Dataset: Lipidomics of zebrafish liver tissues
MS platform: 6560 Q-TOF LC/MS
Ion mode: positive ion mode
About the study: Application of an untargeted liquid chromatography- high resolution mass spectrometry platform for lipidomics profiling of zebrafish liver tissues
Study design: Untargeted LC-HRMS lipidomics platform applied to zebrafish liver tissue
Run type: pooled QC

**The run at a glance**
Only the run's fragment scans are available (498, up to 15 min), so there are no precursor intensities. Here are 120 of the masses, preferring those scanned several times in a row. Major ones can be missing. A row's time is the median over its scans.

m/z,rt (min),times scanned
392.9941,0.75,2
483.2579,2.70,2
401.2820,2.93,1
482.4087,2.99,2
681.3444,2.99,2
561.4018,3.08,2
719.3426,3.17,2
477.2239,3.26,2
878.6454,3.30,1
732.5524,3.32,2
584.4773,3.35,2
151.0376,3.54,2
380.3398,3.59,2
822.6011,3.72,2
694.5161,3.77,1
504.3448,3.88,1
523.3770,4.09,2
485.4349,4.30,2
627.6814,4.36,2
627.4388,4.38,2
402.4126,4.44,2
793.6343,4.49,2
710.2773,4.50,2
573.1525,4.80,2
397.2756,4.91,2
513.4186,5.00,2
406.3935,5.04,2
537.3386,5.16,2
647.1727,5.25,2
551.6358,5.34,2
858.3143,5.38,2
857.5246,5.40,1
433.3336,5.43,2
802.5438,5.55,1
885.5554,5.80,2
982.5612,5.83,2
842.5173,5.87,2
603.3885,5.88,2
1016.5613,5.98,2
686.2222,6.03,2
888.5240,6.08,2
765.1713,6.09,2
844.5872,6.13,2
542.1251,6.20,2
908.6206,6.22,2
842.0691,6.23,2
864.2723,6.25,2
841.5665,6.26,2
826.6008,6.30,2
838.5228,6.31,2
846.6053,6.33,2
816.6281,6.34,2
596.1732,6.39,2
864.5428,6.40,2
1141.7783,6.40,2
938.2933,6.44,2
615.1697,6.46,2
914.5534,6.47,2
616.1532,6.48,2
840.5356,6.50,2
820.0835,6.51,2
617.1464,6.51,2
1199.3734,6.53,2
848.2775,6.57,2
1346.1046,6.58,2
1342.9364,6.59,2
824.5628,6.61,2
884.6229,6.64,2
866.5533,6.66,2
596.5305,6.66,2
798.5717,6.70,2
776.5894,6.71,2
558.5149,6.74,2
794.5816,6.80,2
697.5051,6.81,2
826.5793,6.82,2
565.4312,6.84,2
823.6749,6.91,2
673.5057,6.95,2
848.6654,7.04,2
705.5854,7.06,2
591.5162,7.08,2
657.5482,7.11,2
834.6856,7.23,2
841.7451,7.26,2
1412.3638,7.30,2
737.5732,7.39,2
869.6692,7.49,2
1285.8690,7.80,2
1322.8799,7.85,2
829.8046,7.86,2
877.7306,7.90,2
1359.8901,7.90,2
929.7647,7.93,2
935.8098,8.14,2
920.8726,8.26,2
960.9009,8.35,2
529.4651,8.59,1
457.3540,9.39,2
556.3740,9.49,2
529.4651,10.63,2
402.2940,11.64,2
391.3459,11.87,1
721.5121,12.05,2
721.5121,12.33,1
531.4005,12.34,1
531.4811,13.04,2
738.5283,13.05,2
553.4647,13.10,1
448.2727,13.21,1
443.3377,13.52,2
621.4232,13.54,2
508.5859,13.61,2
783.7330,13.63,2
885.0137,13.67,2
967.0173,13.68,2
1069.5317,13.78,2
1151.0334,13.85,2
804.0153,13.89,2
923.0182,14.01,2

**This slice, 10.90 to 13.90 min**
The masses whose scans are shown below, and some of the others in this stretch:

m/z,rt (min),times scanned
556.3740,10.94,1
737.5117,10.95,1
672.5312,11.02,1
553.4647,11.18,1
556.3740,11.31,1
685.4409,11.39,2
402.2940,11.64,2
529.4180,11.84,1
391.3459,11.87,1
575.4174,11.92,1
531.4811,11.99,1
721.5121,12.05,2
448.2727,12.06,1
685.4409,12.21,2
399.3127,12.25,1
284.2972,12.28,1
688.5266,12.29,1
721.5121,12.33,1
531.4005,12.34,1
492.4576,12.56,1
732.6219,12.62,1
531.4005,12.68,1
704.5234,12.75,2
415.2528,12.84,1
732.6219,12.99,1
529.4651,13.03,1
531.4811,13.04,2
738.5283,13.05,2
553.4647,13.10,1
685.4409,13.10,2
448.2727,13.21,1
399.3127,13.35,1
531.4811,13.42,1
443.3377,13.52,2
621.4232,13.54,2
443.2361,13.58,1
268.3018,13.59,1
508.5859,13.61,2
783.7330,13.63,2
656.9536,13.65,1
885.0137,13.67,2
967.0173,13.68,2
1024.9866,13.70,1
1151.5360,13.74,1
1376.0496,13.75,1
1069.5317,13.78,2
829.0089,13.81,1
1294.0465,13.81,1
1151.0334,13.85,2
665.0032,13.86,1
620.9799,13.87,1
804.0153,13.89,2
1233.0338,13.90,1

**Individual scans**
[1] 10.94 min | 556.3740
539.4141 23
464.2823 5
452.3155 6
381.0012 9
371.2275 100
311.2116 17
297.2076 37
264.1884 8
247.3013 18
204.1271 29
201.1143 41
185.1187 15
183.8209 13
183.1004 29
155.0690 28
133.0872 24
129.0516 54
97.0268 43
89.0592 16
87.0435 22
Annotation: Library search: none. No formula scored well. By mass alone: 89.0592 C4H9O2+, 87.0435 C4H7O2+. Possible markers: 89.0592 (polyethylene glycol unit).

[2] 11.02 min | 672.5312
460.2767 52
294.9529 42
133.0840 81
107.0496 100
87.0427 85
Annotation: Tentative composition C34H74NO11+.

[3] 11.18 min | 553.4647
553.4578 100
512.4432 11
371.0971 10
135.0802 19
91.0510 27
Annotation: [M+Na]+ of C35H62O3; a weak lead is Irganox 1076, CCCCCCCCCCCCCCCCCCOC(=O)CCc1cc(C(C)(C)C)c(O)c(C(C)(C)C)c1 or something close to it. Class: Fatty Acyls. Another ion of the same compound would help confirm this.
Assigned peaks: 135.0802: C9H11O+; 553.4578: C35H62NaO3+ (precursor)

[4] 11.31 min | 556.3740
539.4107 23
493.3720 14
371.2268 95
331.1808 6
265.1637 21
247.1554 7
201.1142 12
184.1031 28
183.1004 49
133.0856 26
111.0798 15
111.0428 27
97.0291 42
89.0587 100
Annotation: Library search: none. No formula scored well. By mass alone: 97.0291 C5H5O2+, 89.0587 C4H9O2+. Possible markers: 89.0587 (polyethylene glycol unit).

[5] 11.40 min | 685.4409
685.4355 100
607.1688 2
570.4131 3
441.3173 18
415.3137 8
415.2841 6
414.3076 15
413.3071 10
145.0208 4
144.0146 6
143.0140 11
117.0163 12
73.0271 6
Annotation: Ion formula C42H63NaO4P+; adduct and structure open. Another ion of the same compound would help confirm this.

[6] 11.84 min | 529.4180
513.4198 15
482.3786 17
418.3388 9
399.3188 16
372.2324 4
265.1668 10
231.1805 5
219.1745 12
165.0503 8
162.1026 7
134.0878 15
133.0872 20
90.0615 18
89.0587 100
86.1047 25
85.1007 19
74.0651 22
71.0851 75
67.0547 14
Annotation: Ion C26H58NO9+, likely [M+NH4]+ of C26H54O9; structure open. Class: Organooxygen compounds. The selected precursor is its M+1 isotope peak.

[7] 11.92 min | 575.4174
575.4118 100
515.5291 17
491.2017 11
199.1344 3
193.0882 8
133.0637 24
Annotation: Tentative composition C29H60NaO9+. Another ion of the same compound would help confirm this.

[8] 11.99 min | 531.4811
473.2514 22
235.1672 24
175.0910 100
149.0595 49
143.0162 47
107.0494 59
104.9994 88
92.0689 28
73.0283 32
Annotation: Tentative composition C35H63O3+. Another ion of the same compound would help confirm this.

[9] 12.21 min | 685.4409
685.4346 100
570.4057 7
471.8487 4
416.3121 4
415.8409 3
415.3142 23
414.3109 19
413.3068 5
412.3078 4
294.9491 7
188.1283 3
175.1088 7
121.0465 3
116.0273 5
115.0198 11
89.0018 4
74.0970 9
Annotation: Tentative composition C42H63NaO4P+. Another ion of the same compound would help confirm this.

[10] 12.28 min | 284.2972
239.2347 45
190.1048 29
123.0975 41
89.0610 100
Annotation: Ion formula C18H38NO+; adduct and structure open.

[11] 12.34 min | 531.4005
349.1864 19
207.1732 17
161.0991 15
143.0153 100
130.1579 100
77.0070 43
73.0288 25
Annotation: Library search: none. No formula scored well. By mass alone: 130.1579 C8H20N+, 73.0288 C3H5O2+.

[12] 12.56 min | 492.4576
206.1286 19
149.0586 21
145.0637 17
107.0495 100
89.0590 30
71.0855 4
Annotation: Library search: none. Tentative formulas, best first: C30H58N3O2+ 0.42. By mass alone: 107.0495 C7H7O+, 89.0590 C4H9O2+. Possible markers: 89.0590 (polyethylene glycol unit).

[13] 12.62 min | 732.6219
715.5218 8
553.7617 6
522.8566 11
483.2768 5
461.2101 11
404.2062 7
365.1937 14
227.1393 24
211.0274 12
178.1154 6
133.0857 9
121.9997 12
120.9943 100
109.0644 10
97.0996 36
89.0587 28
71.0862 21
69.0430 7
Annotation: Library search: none. No formula scored well. By mass alone: 89.0587 C4H9O2+, 71.0862 C5H11+. Possible markers: 89.0587 (polyethylene glycol unit).

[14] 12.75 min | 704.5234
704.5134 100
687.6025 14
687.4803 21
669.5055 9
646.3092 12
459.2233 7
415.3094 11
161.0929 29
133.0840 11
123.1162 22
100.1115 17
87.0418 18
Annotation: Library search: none. No formula scored well. By mass alone: 123.1162 C9H15+, 100.1115 C6H14N+.

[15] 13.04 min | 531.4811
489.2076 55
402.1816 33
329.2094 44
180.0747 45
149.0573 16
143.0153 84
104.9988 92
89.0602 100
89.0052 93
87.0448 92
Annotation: Tentative composition C35H63O3+. Another ion of the same compound would help confirm this.

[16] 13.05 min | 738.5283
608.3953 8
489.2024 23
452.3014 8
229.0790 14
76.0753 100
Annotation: Tentative composition C50H69NNaO2+. This scan alone may not settle the call.
Assigned peaks: 76.0753: C3H10NO+

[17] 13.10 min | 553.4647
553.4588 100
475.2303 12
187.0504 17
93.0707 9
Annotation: Tentative composition C35H62NaO3+. Another ion of the same compound would help confirm this.

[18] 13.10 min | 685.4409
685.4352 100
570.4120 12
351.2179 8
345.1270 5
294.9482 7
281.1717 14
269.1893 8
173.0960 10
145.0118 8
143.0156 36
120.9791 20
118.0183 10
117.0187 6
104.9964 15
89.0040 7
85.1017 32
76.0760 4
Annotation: Tentative composition C42H63NaO4P+. Another ion of the same compound would help confirm this.

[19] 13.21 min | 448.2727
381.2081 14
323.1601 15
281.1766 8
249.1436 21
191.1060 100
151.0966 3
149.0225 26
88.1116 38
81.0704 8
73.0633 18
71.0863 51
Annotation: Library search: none. No formula scored well. By mass alone: 88.1116 C5H14N+, 81.0704 C6H9+, 71.0863 C5H11+.

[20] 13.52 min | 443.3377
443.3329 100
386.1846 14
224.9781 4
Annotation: Ion formula C23H48NaO6+; adduct and structure open. Another ion of the same compound would help confirm this.

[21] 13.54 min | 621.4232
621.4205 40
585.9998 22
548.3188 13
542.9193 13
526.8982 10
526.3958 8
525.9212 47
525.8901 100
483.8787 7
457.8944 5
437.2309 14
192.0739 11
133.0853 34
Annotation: Tentative composition C30H62NaO11+. Another ion of the same compound would help confirm this. Much of the strong signal is not assigned to this ion.

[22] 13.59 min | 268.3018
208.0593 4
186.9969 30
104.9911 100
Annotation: Tentative composition C18H38N+. Much of the strong signal is not assigned to this ion.

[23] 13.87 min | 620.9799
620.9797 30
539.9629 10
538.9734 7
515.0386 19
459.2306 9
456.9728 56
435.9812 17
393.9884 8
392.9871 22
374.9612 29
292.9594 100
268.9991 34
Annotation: Likely inorganic or metal-containing ion. This scan alone may not settle the call.

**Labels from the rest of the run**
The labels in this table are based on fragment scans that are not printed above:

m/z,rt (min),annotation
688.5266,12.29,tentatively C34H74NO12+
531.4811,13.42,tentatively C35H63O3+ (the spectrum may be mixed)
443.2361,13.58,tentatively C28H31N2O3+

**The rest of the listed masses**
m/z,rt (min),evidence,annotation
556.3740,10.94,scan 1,unknown
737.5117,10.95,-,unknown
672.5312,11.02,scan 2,tentatively C34H74NO11+
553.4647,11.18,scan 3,"tentatively Irganox 1076 or an isomer, C35H62O3 [M+Na]+, usually a lab contaminant"
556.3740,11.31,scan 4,unknown
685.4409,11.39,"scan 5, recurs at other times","probably C42H63NaO4P+ (perhaps background, or a peak's tail)"
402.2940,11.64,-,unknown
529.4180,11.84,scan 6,perhaps an isotope peak of C26H58NO9+
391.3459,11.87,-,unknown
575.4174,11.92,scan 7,tentatively C29H60NaO9+
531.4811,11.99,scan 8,tentatively C35H63O3+
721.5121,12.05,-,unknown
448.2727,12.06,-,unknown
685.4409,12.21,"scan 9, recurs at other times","tentatively C42H63NaO4P+ (perhaps background, or a peak's tail)"
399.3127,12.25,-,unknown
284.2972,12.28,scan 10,probably C18H38NO+
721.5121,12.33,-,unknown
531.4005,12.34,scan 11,unknown
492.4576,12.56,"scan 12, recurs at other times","unknown (perhaps background, or a peak's tail)"
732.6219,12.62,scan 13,unknown
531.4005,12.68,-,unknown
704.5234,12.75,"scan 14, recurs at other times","unknown (perhaps background, or a peak's tail)"
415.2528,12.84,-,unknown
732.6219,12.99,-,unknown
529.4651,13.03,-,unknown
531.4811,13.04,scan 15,tentatively C35H63O3+
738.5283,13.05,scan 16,tentatively C50H69NNaO2+
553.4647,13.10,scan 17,tentatively C35H62NaO3+
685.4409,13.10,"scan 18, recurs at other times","tentatively C42H63NaO4P+ (perhaps background, or a peak's tail)"
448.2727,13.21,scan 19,unknown
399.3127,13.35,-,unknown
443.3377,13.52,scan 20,probably C23H48NaO6+
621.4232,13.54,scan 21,tentatively C30H62NaO11+ (the spectrum may be mixed)
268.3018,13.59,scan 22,tentatively C18H38N+ (the spectrum may be mixed)
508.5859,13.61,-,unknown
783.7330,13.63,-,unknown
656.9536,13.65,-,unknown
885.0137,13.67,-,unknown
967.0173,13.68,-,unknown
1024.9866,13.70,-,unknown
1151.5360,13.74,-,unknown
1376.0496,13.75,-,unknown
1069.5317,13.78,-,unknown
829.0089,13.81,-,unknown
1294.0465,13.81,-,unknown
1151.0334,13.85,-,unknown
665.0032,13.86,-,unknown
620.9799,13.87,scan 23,probably an inorganic or metal-containing ion
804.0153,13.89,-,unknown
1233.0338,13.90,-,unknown